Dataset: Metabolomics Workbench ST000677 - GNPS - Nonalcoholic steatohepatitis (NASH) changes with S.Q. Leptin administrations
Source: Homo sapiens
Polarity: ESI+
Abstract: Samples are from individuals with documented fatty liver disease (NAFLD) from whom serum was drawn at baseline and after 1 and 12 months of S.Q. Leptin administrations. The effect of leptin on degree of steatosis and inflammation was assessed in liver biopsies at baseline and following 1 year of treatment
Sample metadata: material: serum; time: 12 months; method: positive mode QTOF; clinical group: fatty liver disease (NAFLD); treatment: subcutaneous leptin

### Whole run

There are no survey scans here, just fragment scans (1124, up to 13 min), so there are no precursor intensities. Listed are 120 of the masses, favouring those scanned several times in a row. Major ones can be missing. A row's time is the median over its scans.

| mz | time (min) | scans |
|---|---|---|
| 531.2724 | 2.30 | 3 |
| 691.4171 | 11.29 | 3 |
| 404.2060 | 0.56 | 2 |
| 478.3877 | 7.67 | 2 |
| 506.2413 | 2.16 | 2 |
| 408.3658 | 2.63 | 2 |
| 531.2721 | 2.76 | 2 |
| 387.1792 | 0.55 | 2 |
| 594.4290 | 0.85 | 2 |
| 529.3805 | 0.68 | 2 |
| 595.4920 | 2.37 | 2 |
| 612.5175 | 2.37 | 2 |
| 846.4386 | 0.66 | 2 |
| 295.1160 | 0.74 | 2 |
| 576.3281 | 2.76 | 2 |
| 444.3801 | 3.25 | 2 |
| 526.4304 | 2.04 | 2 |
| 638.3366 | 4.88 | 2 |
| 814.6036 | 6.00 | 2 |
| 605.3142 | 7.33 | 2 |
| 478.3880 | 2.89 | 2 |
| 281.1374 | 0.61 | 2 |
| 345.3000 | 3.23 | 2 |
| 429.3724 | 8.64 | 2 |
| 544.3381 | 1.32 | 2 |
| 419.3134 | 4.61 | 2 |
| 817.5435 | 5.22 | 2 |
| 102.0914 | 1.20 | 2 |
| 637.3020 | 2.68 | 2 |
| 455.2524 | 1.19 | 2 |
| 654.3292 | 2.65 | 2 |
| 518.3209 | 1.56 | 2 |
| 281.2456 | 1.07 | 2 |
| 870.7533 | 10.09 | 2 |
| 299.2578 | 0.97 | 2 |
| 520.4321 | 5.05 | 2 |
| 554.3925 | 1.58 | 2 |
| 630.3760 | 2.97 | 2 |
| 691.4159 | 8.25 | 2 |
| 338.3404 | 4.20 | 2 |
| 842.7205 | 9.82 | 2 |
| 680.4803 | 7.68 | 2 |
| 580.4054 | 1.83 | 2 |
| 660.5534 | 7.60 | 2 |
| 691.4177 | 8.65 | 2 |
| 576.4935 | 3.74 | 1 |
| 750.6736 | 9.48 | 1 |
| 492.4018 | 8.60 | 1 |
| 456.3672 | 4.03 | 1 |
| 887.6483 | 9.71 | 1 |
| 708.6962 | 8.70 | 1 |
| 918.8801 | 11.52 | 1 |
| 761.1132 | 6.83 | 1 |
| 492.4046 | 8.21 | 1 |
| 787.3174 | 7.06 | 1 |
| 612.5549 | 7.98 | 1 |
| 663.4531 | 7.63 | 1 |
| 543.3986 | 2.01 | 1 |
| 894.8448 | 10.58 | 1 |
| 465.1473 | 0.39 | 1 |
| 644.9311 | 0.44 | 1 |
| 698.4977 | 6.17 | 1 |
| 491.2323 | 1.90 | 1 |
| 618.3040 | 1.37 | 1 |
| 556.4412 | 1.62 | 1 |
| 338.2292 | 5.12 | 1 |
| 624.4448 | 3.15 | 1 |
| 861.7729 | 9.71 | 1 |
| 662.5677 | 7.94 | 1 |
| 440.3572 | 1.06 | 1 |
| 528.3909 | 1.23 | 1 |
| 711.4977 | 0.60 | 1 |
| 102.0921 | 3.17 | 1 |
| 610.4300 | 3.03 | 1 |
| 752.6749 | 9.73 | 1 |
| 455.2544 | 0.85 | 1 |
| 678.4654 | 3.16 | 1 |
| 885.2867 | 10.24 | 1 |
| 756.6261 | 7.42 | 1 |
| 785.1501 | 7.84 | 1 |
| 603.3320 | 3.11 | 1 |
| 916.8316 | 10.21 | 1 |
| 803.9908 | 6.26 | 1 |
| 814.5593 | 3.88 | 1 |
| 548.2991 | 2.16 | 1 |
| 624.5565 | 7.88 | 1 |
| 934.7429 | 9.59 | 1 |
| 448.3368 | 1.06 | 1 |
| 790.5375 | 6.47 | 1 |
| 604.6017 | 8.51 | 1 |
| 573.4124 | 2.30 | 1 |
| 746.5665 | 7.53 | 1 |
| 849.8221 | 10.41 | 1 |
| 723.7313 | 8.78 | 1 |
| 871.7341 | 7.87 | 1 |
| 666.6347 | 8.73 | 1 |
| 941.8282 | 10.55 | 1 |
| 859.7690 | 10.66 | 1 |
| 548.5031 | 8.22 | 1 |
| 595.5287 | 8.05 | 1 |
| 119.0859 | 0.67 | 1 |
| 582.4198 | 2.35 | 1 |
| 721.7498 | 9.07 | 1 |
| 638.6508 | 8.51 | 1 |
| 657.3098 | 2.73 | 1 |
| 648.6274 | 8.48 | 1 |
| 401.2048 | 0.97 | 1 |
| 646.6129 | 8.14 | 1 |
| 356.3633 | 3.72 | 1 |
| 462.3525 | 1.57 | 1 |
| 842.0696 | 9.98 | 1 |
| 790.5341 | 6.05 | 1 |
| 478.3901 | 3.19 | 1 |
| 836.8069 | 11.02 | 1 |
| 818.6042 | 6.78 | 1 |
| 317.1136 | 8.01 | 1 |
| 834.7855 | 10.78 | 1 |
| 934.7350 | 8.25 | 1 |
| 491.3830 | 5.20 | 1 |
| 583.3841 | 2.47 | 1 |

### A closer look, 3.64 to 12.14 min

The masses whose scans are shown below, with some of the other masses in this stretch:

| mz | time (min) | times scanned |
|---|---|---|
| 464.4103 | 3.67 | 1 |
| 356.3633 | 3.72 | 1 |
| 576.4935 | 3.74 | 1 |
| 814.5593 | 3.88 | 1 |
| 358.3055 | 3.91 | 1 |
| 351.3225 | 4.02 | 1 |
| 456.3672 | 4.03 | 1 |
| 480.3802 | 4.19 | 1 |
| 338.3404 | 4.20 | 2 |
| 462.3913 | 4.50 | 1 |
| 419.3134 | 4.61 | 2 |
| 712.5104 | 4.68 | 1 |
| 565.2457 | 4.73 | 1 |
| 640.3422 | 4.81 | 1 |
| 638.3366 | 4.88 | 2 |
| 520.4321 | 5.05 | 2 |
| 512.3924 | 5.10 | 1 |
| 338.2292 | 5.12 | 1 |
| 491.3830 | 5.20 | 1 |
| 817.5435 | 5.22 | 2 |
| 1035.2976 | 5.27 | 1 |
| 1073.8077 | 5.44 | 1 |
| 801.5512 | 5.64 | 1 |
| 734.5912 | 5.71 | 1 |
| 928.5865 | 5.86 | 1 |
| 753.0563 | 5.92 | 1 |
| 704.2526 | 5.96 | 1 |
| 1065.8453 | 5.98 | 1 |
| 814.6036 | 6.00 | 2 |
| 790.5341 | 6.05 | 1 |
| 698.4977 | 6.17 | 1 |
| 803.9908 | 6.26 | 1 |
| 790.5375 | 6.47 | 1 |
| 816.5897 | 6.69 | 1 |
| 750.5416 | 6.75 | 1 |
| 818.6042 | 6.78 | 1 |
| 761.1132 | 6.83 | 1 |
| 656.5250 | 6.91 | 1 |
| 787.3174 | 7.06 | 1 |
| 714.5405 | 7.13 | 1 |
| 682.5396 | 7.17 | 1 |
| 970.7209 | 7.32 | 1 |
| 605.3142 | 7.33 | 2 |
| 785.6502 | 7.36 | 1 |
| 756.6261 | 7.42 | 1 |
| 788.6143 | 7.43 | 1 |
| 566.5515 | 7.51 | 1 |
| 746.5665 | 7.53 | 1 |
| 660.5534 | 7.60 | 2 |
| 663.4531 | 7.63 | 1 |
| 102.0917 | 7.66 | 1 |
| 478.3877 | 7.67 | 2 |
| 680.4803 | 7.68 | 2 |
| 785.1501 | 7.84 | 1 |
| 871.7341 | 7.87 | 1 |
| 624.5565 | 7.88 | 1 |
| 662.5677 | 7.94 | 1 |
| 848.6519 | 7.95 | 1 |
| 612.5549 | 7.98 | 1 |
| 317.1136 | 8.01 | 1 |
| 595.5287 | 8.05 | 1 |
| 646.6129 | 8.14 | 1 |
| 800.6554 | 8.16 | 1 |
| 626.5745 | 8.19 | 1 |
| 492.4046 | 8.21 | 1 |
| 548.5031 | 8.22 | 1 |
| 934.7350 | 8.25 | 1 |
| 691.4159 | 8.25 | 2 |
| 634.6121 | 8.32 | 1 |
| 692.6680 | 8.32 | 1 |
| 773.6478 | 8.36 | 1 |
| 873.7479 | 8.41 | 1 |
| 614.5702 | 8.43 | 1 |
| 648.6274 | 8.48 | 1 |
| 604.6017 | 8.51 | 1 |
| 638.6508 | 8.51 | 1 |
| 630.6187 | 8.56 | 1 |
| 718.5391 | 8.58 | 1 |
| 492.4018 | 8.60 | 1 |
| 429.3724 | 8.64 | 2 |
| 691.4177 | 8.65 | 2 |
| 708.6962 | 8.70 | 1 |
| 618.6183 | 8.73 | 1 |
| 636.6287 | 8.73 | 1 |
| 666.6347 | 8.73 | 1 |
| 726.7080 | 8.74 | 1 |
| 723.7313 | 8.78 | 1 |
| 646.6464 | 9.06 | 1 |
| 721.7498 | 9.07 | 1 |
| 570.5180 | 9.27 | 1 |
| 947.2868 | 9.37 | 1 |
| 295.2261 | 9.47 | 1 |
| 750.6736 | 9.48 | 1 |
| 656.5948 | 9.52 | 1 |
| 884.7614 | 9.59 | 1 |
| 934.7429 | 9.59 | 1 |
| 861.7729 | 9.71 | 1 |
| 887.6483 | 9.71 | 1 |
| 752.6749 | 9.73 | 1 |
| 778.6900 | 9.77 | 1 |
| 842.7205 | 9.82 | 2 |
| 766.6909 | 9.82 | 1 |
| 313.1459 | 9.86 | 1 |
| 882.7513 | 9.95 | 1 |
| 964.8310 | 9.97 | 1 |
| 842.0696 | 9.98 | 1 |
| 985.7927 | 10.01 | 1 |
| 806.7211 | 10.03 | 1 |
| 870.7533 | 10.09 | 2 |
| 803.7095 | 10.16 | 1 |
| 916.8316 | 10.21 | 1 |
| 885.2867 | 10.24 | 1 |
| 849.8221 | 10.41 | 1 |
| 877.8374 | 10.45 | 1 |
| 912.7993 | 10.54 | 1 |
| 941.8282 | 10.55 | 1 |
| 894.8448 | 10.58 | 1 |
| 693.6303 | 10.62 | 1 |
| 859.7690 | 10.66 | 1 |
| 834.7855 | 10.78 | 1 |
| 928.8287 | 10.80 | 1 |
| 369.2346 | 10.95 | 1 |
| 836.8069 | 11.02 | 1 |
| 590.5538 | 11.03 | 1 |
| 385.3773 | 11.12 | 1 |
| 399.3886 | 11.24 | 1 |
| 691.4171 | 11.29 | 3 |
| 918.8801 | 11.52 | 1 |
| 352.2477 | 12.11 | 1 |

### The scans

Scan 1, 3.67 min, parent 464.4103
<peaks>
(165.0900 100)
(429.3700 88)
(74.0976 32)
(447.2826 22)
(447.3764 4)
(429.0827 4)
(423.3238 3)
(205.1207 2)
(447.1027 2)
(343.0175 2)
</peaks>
Likely formula C29H50O3 ([M+NH4]+, ion C29H54NO3+).
Annotated peaks:
  m/z 165.0900 C10H13O2+
  m/z 429.3700 C29H49O2+ (loss of H2O + NH3)
Structure candidates for C29H50O3 [M+NH4]+, most likely first:
  Cc1c(C)c2c(c(C)c1O)CCC(C)(CCCC(C)CCCC(C)CCCC(C)(C)O)O2 0.25
  13-hydroxy-alpha-tocopherol, Cc1c(C)c2c(c(C)c1O)CCC(C)(CCCC(C)CCCC(C)CCCC(C)CO)O2 0.09
  Tocopherylquinone, CC1=C(C)C(=O)C(CCC(C)(O)CCCC(C)CCCC(C)CCCC(C)C)=C(C)C1=O 0.08
  Cc1c(C)c2c(c(C)c1O)CCC(C)(CCCC(C)CCCC(C)CCC(O)C(C)C)O2 0.05
  Cc1c(C)c(O)c(C=CC(C)CCCC(C)CCCC(C)CCCC(C)(C)O)c(C)c1O 0.04
  other 0.49

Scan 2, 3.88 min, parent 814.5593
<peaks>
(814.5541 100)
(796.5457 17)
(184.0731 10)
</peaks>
Likely the lipid PC 36:4;O2 (C44H80NO10P, [M+H]+).
Annotated peaks:
  m/z 184.0731 C5H15NO4P+
  m/z 796.5457 C44H79NO9P+ (loss of H2O)
  m/z 814.5541 C44H81NO10P+ (precursor)

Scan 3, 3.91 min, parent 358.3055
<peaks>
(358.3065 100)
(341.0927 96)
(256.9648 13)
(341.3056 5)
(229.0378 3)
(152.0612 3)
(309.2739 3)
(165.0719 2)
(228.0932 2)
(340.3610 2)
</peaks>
Tentative composition C22H41NNaO+. This ion alone may not settle the call.

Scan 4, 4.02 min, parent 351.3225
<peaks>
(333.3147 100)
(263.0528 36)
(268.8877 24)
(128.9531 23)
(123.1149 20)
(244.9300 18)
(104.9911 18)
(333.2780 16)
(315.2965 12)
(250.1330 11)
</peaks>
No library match. Formula: undetermined.

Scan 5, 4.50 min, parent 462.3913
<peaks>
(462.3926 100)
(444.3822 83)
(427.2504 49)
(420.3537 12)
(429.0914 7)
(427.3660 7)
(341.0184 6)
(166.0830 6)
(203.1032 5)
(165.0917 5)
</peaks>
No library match. Formula: undetermined. Mass differences fit H2O to 444.3822. Low-mass fragments fit 165.0917 C10H13O2+.

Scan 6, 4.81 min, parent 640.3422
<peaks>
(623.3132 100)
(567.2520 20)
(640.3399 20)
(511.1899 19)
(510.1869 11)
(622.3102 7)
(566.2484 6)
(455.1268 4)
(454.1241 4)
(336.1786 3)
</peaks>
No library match. Formula candidates: C37H48F2NO6+ 0.10.

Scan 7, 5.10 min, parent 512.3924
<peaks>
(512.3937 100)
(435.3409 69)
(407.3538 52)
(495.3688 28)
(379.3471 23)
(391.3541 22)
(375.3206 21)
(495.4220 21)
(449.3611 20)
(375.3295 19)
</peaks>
The ion is C29H54NO6+. A better scan would help confirm this.

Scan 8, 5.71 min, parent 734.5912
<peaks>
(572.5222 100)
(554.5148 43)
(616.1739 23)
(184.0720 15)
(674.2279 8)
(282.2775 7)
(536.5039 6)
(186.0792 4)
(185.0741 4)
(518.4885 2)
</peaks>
Likely the lipid HexCer 38:3;O2 (C44H81NO8, [M+H-H2O]+).
Annotated peaks:
  m/z 282.2775 C18H36NO+
  m/z 536.5039 C34H66NO3+
  m/z 554.5148 C34H68NO4+
  m/z 572.5222 C34H70NO5+

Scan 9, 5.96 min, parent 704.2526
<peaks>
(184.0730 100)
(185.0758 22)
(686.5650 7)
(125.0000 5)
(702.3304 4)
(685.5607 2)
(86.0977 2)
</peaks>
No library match. Formula candidates: C38H39N3NaO9+ 0.09.

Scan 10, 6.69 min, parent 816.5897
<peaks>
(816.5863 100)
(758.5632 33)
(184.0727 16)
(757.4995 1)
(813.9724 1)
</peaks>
Likely formula C48H82NO7P ([M+H]+, ion C48H83NO7P+). Likely class: Glycerophospholipids.
Annotated peaks:
  m/z 184.0727 C5H15NO4P+
  m/z 758.5632 C46H79O6P+•
  m/z 816.5863 C48H83NO7P+ (precursor)

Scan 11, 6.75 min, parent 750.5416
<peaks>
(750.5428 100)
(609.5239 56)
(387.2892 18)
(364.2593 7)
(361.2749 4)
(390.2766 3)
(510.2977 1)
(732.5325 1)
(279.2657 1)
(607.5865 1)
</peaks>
Likely formula C43H76NO7P ([M+H]+, ion C43H77NO7P+). Likely class: Glycerophospholipids.
Annotated peaks:
  m/z 361.2749 C23H37O3+
  m/z 364.2593 C18H39NO4P+
  m/z 387.2892 C25H39O3+
  m/z 609.5239 C41H69O3+
  m/z 750.5428 C43H77NO7P+ (precursor)

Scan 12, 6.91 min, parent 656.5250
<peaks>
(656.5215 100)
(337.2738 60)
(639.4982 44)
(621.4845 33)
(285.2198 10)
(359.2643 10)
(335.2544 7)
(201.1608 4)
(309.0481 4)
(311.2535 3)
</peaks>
Likely formula C41H66O5 ([M+NH4]+, ion C41H70NO5+). Likely class: Glycerolipids.
Annotated peaks:
  m/z 285.2198 C20H29O+
  m/z 337.2738 C21H37O3+
  m/z 621.4845 C41H65O4+ (loss of H2O + NH3)
  m/z 639.4982 C41H67O5+ (loss of NH3)
  m/z 656.5215 C41H70NO5+ (precursor)

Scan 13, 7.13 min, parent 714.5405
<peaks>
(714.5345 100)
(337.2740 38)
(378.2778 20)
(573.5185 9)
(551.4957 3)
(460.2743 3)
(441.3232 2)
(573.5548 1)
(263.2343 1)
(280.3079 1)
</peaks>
Level 3: related to PE O-38:3, with -C3H6 (-42.0470 Da). So [M+H]+ of C40H76NO7P. Treat the relationship as a lead only.
Annotated peaks:
  m/z 337.2740 C21H37O3+
  m/z 714.5345 C40H77NO7P+ (precursor)

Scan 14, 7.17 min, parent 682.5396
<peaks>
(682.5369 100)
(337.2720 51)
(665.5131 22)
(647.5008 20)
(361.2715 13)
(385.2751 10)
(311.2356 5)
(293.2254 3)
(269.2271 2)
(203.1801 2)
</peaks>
Level 3: DG 40:8 | C43H68O5 | [M+NH4]+.
Annotated peaks:
  m/z 293.2254 C22H29+
  m/z 311.2356 C22H31O+
  m/z 337.2720 C21H37O3+
  m/z 361.2715 C23H37O3+
  m/z 385.2751 C25H37O3+
  m/z 647.5008 C43H67O4+ (loss of H2O + NH3)
  m/z 665.5131 C43H69O5+ (loss of NH3)
  m/z 682.5369 C43H72NO5+ (precursor)

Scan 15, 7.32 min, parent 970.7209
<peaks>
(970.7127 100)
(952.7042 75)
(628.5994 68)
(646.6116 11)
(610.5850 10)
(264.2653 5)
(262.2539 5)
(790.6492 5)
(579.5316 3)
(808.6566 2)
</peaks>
Likely formula C54H99NO13 ([M+H]+, ion C54H100NO13+). Likely class: Sphingolipids.
Annotated peaks:
  m/z 262.2539 C18H32N+
  m/z 579.5316 C37H71O4+
  m/z 628.5994 C42H78NO2+
  m/z 646.6116 C42H80NO3+
  m/z 952.7042 C54H98NO12+ (loss of H2O)
  m/z 970.7127 C54H100NO13+ (precursor)

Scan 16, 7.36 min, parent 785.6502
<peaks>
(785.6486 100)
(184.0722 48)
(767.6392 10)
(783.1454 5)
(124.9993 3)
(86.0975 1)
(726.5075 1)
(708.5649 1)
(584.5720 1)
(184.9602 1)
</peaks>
Lipid: SM 40:2;O2 (C45H89N2O6P, [M+H]+).
Annotated peaks:
  m/z 124.9993 C2H6O4P+
  m/z 184.0722 C5H15NO4P+
  m/z 767.6392 C45H88N2O5P+ (loss of H2O)
  m/z 785.6486 C45H90N2O6P+ (precursor)

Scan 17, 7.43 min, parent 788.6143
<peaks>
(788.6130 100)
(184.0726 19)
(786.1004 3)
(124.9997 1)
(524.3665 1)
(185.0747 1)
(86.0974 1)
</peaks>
Lipid: PC 36:1 (C44H86NO8P, [M+H]+). Sum composition; the individual chains are not resolved.
Annotated peaks:
  m/z 124.9997 C2H6O4P+
  m/z 184.0726 C5H15NO4P+
  m/z 788.6130 C44H87NO8P+ (precursor)

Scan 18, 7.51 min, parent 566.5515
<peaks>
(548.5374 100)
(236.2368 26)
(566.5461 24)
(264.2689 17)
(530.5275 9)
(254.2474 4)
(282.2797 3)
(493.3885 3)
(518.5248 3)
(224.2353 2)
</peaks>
Likely formula C36H71NO3 ([M+H]+, ion C36H72NO3+). Likely class: Sphingolipids.
Annotated peaks:
  m/z 236.2368 C16H30N+
  m/z 264.2689 C18H34N+
  m/z 530.5275 C36H68NO+ (loss of 2 H2O)
  m/z 548.5374 C36H70NO2+ (loss of H2O)
  m/z 566.5461 C36H72NO3+ (precursor)

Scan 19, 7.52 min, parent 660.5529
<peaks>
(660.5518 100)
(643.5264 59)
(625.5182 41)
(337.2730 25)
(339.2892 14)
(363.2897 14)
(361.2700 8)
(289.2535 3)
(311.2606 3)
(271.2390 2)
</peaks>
Likely formula C41H70O5 ([M+NH4]+, ion C41H74NO5+). Likely class: Glycerolipids.
Annotated peaks:
  m/z 289.2535 C20H33O+
  m/z 337.2730 C21H37O3+
  m/z 339.2892 C21H39O3+
  m/z 363.2897 C23H39O3+
  m/z 625.5182 C41H69O4+ (loss of H2O + NH3)
  m/z 643.5264 C41H71O5+ (loss of NH3)
  m/z 660.5518 C41H74NO5+ (precursor)

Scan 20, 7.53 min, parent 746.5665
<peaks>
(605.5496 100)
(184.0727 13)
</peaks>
The ion is C41H81NO8P+. Likely class: Glycerophospholipids.
Annotated peaks:
  m/z 184.0727 C5H15NO4P+
  m/z 605.5496 C39H73O4+

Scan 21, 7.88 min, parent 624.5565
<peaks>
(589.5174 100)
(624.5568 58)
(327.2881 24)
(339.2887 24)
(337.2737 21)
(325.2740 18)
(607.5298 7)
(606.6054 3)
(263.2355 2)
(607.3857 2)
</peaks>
[M+NH4]+ of DG 35:2, C38H70O5 (rule-based lipid annotation).
Annotated peaks:
  m/z 325.2740 C20H37O3+
  m/z 327.2881 C20H39O3+
  m/z 337.2737 C21H37O3+
  m/z 339.2887 C21H39O3+
  m/z 589.5174 C38H69O4+ (loss of H2O + NH3)
  m/z 607.5298 C38H71O5+ (loss of NH3)
  m/z 624.5568 C38H74NO5+ (precursor)

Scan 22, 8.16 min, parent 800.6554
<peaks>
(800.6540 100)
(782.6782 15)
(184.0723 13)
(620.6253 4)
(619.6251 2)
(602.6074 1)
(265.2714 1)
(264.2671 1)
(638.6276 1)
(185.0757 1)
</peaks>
[M+H]+ of PC O-38:2, C46H90NO7P (rule-based lipid annotation).
Annotated peaks:
  m/z 184.0723 C5H15NO4P+
  m/z 264.2671 C18H34N+
  m/z 800.6540 C46H91NO7P+ (precursor)

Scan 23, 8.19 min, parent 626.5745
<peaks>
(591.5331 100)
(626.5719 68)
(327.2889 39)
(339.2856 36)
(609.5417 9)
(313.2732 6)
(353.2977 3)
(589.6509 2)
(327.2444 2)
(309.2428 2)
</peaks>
Likely formula C38H72O5 ([M+NH4]+, ion C38H76NO5+). Likely class: Glycerolipids.
Annotated peaks:
  m/z 313.2732 C19H37O3+
  m/z 327.2889 C20H39O3+
  m/z 591.5331 C38H71O4+ (loss of H2O + NH3)
  m/z 609.5417 C38H73O5+ (loss of NH3)
  m/z 626.5719 C38H76NO5+ (precursor)

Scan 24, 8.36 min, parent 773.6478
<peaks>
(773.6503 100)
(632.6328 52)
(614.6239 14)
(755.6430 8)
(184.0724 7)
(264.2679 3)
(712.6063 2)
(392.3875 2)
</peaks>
The ion is C44H90N2O6P+. Likely class: Organic phosphoric acids and derivatives.
Annotated peaks:
  m/z 184.0724 C5H15NO4P+
  m/z 264.2679 C18H34N+
  m/z 614.6239 C42H80NO+
  m/z 632.6328 C42H82NO2+
  m/z 755.6430 C44H88N2O5P+ (loss of H2O)
  m/z 773.6503 C44H90N2O6P+ (precursor)

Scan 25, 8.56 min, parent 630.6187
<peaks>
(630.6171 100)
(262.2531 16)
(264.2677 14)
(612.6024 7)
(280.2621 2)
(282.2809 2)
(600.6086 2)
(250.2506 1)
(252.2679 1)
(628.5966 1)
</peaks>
Lipid: Cer 42:2;O2 (C42H81NO3, [M+H-H2O]+).
Annotated peaks:
  m/z 252.2679 C17H34N+
  m/z 262.2531 C18H32N+
  m/z 264.2677 C18H34N+
  m/z 280.2621 C18H34NO+
  m/z 600.6086 C41H78NO+ (loss of CH2O)
  m/z 630.6171 C42H80NO2+ (precursor)

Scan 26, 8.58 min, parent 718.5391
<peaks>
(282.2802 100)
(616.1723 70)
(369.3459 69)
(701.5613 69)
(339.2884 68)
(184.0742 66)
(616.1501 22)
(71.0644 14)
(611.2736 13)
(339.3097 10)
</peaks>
Precursor ion composition C39H77NO8P+; no structure assigned.
Annotated peaks:
  m/z 282.2802 C18H36NO+
  m/z 339.2884 C21H39O3+

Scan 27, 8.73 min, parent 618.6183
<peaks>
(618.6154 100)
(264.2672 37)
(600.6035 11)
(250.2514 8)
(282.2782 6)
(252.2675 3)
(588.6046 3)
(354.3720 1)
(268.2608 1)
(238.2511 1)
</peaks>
The ion is C41H80NO2+. Likely class: Sphingolipids.
Annotated peaks:
  m/z 250.2514 C17H32N+
  m/z 252.2675 C17H34N+
  m/z 264.2672 C18H34N+
  m/z 282.2782 C18H36NO+
  m/z 588.6046 C40H78NO+ (loss of CH2O)
  m/z 600.6035 C41H78NO+ (loss of H2O)
  m/z 618.6154 C41H80NO2+ (precursor)

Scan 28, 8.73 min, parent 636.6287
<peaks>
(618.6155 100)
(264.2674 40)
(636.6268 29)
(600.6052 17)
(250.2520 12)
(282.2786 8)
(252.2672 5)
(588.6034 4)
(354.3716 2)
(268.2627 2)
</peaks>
Level 3: Cer 18:1;O2/23:0 | C41H81NO3 | [M+H]+.
Annotated peaks:
  m/z 250.2520 C17H32N+
  m/z 252.2672 C17H34N+
  m/z 264.2674 C18H34N+
  m/z 282.2786 C18H36NO+
  m/z 588.6034 C40H78NO+ (loss of CH4O2)
  m/z 600.6052 C41H78NO+ (loss of 2 H2O)
  m/z 618.6155 C41H80NO2+ (loss of H2O)
  m/z 636.6268 C41H82NO3+ (precursor)

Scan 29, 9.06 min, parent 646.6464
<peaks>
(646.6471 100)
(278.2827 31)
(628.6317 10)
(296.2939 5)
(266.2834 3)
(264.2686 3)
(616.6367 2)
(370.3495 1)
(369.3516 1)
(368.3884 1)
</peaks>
Likely formula C43H85NO3 ([M+H-H2O]+, ion C43H84NO2+). Likely class: Sphingolipids.
Annotated peaks:
  m/z 264.2686 C18H34N+
  m/z 266.2834 C18H36N+
  m/z 278.2827 C19H36N+
  m/z 296.2939 C19H38NO+
  m/z 616.6367 C42H82NO+ (loss of CH2O)
  m/z 646.6471 C43H84NO2+ (precursor)

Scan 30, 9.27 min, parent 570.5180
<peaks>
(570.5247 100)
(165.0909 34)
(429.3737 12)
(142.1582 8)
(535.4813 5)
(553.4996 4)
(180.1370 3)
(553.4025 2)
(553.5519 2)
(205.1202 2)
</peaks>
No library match. Formula: undetermined. Mass differences fit H2O + NH3 to 535.4813. Low-mass fragments fit 142.1582 C9H20N+.

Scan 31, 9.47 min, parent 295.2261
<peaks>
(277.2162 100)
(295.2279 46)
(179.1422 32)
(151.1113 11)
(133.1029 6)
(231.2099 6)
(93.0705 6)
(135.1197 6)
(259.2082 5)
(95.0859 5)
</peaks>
The ion is C18H31O3+.
Annotated peaks:
  m/z 93.0705 C7H9+
  m/z 95.0859 C7H11+
  m/z 151.1113 C10H15O+
  m/z 179.1422 C12H19O+
  m/z 231.2099 C17H27+ (loss of CH2O2 + H2O)
  m/z 277.2162 C18H29O2+ (loss of H2O)
  m/z 295.2279 C18H31O3+ (precursor)

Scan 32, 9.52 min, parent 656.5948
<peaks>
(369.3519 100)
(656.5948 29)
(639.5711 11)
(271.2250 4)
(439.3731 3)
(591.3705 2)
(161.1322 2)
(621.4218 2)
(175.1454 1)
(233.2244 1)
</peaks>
Tentative composition C43H78NO3+. Likely class: Steroids and steroid derivatives.
Annotated peaks:
  m/z 271.2250 C16H31O3+
  m/z 369.3519 C27H45+
  m/z 639.5711 C43H75O3+ (loss of NH3)
  m/z 656.5948 C43H78NO3+ (precursor)

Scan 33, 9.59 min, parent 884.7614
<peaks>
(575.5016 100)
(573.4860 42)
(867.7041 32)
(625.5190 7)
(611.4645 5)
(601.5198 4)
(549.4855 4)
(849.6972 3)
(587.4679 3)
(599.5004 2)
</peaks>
Likely formula C56H98O6 ([M+NH4]+, ion C56H102NO6+). Likely class: Glycerolipids.
Annotated peaks:
  m/z 573.4860 C37H65O4+
  m/z 575.5016 C37H67O4+
  m/z 625.5190 C41H69O4+

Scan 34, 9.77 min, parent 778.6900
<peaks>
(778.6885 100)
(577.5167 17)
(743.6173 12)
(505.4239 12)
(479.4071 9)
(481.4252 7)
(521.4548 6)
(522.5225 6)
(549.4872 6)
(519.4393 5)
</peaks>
The ion is C48H92NO6+. Likely class: Glycerolipids.
Annotated peaks:
  m/z 479.4071 C30H55O4+
  m/z 481.4252 C30H57O4+
  m/z 505.4239 C32H57O4+
  m/z 519.4393 C33H59O4+
  m/z 521.4548 C33H61O4+
  m/z 522.5225 C34H68NO2+
  m/z 549.4872 C35H65O4+
  m/z 577.5167 C37H69O4+
  m/z 778.6885 C48H92NO6+ (precursor)

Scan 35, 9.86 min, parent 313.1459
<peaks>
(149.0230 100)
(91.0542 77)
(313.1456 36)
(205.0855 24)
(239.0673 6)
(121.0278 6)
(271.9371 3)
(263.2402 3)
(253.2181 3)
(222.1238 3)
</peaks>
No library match. Formula candidates: C16H25O4S+ 0.65. The first would be C16H24O4S as [M+H]+. Assuming C16H25O4S+: assigned product ions: 205.0855 C12H13O3+, 149.0230 C8H5O3+, 121.0278 C7H5O2+, 91.0542 C7H7+.

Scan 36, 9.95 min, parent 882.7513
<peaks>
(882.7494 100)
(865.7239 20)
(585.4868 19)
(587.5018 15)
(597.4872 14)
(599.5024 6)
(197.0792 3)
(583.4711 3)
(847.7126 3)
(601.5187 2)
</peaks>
[M+NH4]+ of TG 53:6, C56H96O6 (rule-based lipid annotation). Sum composition; the individual chains are not resolved.
Annotated peaks:
  m/z 583.4711 C38H63O4+
  m/z 585.4868 C38H65O4+
  m/z 587.5018 C38H67O4+
  m/z 597.4872 C39H65O4+
  m/z 599.5024 C39H67O4+
  m/z 601.5187 C39H69O4+
  m/z 847.7126 C56H95O5+ (loss of H2O + NH3)
  m/z 865.7239 C56H97O6+ (loss of NH3)
  m/z 882.7494 C56H100NO6+ (precursor)

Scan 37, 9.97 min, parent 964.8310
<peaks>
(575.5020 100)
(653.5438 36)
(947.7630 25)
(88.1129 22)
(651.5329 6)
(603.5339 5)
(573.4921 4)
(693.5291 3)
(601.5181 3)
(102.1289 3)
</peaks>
Tentative composition C62H110NO6+. A better scan would help confirm this.
Annotated peaks:
  m/z 575.5020 C37H67O4+
  m/z 603.5339 C39H71O4+
  m/z 651.5329 C43H71O4+

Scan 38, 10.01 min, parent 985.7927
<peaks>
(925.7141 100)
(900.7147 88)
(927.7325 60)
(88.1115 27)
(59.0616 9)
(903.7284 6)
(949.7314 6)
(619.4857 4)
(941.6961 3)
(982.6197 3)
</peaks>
The ion is C63H105N2O6+. This ion alone may not settle the call.
Annotated peaks:
  m/z 88.1115 C5H14N+
  m/z 900.7147 C59H96O6+•
  m/z 903.7284 C61H95N2O3+
  m/z 925.7141 C60H95NO6+•
  m/z 927.7325 C60H97NO6+•

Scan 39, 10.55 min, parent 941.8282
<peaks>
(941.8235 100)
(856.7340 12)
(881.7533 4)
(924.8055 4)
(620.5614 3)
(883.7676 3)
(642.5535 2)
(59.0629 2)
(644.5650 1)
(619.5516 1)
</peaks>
Tentative composition C59H109N2O6+. This ion alone may not settle the call.
Annotated peaks:
  m/z 620.5614 C39H74NO4+
  m/z 856.7340 C54H98NO6+ (loss of C5H11N)
  m/z 881.7533 C57H101O6+ (loss of C2H8N2)
  m/z 924.8055 C59H106NO6+ (loss of NH3)
  m/z 941.8235 C59H109N2O6+ (precursor)

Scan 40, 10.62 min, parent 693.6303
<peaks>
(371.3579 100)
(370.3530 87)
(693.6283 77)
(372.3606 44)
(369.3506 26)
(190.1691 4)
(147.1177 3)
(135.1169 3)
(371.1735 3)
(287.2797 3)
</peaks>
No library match. Formula candidates: C43H85N2O2S+ 0.67.

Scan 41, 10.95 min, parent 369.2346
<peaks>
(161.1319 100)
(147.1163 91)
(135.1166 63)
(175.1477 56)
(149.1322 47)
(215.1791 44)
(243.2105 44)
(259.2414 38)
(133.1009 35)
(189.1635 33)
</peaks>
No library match. Formula candidates: C23H33N2S+ 0.15. Low-mass fragments fit 161.1319 C12H17+, 149.1322 C11H17+, 147.1163 C11H15+, 135.1166 C10H15+, 133.1009 C10H13+.

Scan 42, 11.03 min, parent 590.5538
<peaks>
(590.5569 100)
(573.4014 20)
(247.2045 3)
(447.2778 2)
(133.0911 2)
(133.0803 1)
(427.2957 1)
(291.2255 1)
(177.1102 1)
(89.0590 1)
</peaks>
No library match. Formula: undetermined. Low-mass fragments fit 89.0590 C4H9O2+.

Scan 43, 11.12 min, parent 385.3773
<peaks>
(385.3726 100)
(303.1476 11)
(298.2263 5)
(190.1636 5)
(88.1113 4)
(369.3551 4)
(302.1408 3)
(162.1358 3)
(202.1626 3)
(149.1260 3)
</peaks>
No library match. Formula: undetermined. Low-mass fragments fit 88.1113 C5H14N+.

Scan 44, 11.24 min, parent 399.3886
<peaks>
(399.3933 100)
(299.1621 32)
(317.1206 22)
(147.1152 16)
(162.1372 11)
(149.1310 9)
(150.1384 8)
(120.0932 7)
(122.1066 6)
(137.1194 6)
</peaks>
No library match. Formula: undetermined.

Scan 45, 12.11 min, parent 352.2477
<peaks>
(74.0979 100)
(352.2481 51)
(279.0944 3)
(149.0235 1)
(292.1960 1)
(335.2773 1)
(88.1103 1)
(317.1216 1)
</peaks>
Tentative composition C20H34NO4+. The call may need more than this one scan.

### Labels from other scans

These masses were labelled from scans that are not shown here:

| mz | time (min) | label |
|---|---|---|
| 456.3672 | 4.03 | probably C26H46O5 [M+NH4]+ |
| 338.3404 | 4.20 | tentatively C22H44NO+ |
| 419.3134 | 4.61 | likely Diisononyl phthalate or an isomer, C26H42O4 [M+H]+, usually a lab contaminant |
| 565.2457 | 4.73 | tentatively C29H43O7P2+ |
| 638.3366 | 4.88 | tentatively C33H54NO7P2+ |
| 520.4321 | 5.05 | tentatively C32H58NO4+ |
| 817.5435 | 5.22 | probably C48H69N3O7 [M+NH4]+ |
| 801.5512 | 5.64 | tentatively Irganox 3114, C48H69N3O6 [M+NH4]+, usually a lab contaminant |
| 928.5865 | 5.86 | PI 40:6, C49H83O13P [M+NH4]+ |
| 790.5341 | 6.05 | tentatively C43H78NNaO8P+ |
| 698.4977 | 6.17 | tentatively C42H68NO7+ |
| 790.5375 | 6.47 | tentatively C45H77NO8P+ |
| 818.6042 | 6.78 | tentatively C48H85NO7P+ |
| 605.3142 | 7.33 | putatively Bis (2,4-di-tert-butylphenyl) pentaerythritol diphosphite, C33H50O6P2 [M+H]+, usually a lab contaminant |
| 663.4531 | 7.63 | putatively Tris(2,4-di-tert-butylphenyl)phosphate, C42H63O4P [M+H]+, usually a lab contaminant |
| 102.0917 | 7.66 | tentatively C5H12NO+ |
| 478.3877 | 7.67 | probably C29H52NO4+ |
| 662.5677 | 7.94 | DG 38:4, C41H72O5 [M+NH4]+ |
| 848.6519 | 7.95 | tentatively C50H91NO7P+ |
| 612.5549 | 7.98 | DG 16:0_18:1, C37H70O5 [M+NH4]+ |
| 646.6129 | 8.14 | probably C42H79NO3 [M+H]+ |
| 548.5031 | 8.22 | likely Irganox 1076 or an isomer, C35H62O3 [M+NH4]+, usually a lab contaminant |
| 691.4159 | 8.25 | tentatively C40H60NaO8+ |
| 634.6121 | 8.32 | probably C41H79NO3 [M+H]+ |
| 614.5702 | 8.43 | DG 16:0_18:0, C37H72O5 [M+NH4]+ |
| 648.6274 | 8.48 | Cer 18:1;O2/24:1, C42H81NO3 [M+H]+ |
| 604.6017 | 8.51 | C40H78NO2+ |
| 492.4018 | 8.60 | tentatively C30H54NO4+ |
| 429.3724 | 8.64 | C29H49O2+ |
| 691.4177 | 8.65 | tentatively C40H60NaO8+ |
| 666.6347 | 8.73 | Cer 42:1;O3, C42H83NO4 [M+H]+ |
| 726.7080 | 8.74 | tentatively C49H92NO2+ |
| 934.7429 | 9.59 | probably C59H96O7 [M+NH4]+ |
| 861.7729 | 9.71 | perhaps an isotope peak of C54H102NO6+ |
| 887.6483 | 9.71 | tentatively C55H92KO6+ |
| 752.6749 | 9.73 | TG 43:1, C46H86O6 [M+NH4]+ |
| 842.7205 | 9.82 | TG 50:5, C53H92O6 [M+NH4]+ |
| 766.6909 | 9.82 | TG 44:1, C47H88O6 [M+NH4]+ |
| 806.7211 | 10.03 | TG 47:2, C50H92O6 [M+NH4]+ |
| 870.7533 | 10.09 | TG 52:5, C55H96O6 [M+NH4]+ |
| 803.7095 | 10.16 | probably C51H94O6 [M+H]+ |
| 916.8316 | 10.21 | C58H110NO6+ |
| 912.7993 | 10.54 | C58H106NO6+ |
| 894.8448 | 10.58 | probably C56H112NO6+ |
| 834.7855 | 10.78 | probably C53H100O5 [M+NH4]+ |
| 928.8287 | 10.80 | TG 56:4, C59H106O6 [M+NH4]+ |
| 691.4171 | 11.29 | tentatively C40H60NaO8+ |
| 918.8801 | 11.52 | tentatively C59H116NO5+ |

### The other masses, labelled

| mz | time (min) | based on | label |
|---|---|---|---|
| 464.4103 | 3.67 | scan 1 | probably C29H50O3 [M+NH4]+ |
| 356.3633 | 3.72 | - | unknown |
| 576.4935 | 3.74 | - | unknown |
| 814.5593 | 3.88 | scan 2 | likely PC 36:4;O2, C44H80NO10P [M+H]+ |
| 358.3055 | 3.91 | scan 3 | tentatively C22H41NNaO+ |
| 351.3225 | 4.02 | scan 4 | unknown |
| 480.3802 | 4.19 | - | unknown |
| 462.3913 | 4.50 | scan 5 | unknown |
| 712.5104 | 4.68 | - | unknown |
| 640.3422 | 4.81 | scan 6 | unknown |
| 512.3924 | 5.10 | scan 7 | probably C29H54NO6+ |
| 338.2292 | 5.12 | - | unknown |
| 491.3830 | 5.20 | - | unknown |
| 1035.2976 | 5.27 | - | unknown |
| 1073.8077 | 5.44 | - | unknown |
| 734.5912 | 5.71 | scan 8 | likely HexCer 38:3;O2, C44H81NO8 [M+H-H2O]+ |
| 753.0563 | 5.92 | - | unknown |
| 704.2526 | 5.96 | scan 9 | unknown |
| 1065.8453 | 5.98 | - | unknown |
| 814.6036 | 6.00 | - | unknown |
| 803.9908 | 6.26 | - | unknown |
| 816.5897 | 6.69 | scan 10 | probably C48H82NO7P [M+H]+ |
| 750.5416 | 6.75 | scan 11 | probably C43H76NO7P [M+H]+ |
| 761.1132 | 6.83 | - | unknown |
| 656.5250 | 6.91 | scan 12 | probably C41H66O5 [M+NH4]+ |
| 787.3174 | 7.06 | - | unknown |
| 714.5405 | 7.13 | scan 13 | probably C40H76NO7P [M+H]+ |
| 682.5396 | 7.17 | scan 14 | DG 40:8, C43H68O5 [M+NH4]+ |
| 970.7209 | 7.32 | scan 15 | probably C54H99NO13 [M+H]+ |
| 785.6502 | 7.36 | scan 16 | SM 40:2;O2, C45H89N2O6P [M+H]+ |
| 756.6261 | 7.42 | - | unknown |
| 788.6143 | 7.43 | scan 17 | PC 36:1, C44H86NO8P [M+H]+ |
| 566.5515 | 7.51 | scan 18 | probably C36H71NO3 [M+H]+ |
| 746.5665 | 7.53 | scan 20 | C41H81NO8P+ |
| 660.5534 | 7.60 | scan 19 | probably C41H70O5 [M+NH4]+ |
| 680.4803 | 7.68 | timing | probably [M+NH4]+ of the molecule that gives 663.4531 (putatively Tris(2,4-di-tert-butylphenyl)phosphate), usually a lab contaminant |
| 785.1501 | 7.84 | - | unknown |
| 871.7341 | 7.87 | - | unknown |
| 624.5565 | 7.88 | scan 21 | DG 35:2, C38H70O5 [M+NH4]+ |
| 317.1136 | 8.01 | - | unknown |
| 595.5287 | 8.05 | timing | probably [M+H]+ of the molecule that gives 612.5549 (DG 16:0_18:1) |
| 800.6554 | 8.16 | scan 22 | PC O-38:2, C46H90NO7P [M+H]+ |
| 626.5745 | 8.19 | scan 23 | probably C38H72O5 [M+NH4]+ |
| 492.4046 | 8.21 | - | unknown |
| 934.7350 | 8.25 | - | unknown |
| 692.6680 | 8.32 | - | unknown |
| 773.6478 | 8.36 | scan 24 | C44H90N2O6P+ |
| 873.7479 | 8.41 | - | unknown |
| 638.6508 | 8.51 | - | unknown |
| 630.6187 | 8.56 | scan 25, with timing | probably [M+H-H2O]+ of the molecule that gives 648.6274 (Cer 18:1;O2/24:1) |
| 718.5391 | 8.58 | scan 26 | C39H77NO8P+ |
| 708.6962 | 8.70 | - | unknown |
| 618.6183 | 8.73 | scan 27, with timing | probably [M+H-H2O]+ of the molecule that gives 636.6287 (Cer 18:1;O2/23:0) |
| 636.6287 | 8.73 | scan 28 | Cer 18:1;O2/23:0, C41H81NO3 [M+H]+ |
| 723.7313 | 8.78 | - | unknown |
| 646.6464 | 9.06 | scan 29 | probably C43H85NO3 [M+H-H2O]+ |
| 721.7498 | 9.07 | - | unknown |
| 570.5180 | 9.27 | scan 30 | unknown |
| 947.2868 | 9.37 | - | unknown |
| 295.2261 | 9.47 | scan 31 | C18H31O3+ |
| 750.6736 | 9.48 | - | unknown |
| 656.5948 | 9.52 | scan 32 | tentatively C43H78NO3+ |
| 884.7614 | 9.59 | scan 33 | probably C56H98O6 [M+NH4]+ |
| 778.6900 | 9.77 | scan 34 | C48H92NO6+ |
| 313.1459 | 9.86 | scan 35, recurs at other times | unknown (perhaps background, or a peak's tail) |
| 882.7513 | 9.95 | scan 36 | TG 53:6, C56H96O6 [M+NH4]+ |
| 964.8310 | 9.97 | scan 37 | tentatively C62H110NO6+ |
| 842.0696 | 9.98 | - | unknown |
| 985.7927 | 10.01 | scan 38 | probably C63H105N2O6+ |
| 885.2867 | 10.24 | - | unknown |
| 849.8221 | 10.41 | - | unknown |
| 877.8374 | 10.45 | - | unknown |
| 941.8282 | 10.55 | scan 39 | tentatively C59H109N2O6+ |
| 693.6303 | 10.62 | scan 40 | unknown |
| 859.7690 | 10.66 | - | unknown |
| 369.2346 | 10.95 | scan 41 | unknown |
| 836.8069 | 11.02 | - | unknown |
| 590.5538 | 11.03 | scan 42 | unknown |
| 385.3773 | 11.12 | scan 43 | unknown |
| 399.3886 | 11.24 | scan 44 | unknown |
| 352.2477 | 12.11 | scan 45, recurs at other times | tentatively C20H34NO4+ (perhaps background, or a peak's tail) |

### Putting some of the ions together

- At 7.63 min, 2 masses probably come from one molecule, putatively Tris(2,4-di-tert-butylphenyl)phosphate (C42H63O4P), usually a lab contaminant: 663.4531 [M+H]+ and 680.4803 [M+NH4]+.
- At 7.98 min, 2 masses probably come from one molecule, DG 16:0_18:1 (C37H70O5): 612.5549 [M+NH4]+ and 595.5287 [M+H]+.
- At 8.48 min, 2 masses probably come from one molecule, Cer 18:1;O2/24:1 (C42H81NO3): 648.6274 [M+H]+ and 630.6187 [M+H-H2O]+.
- At 8.73 min, 2 masses probably come from one molecule, Cer 18:1;O2/23:0 (C41H81NO3): 636.6287 [M+H]+ and 618.6183 [M+H-H2O]+.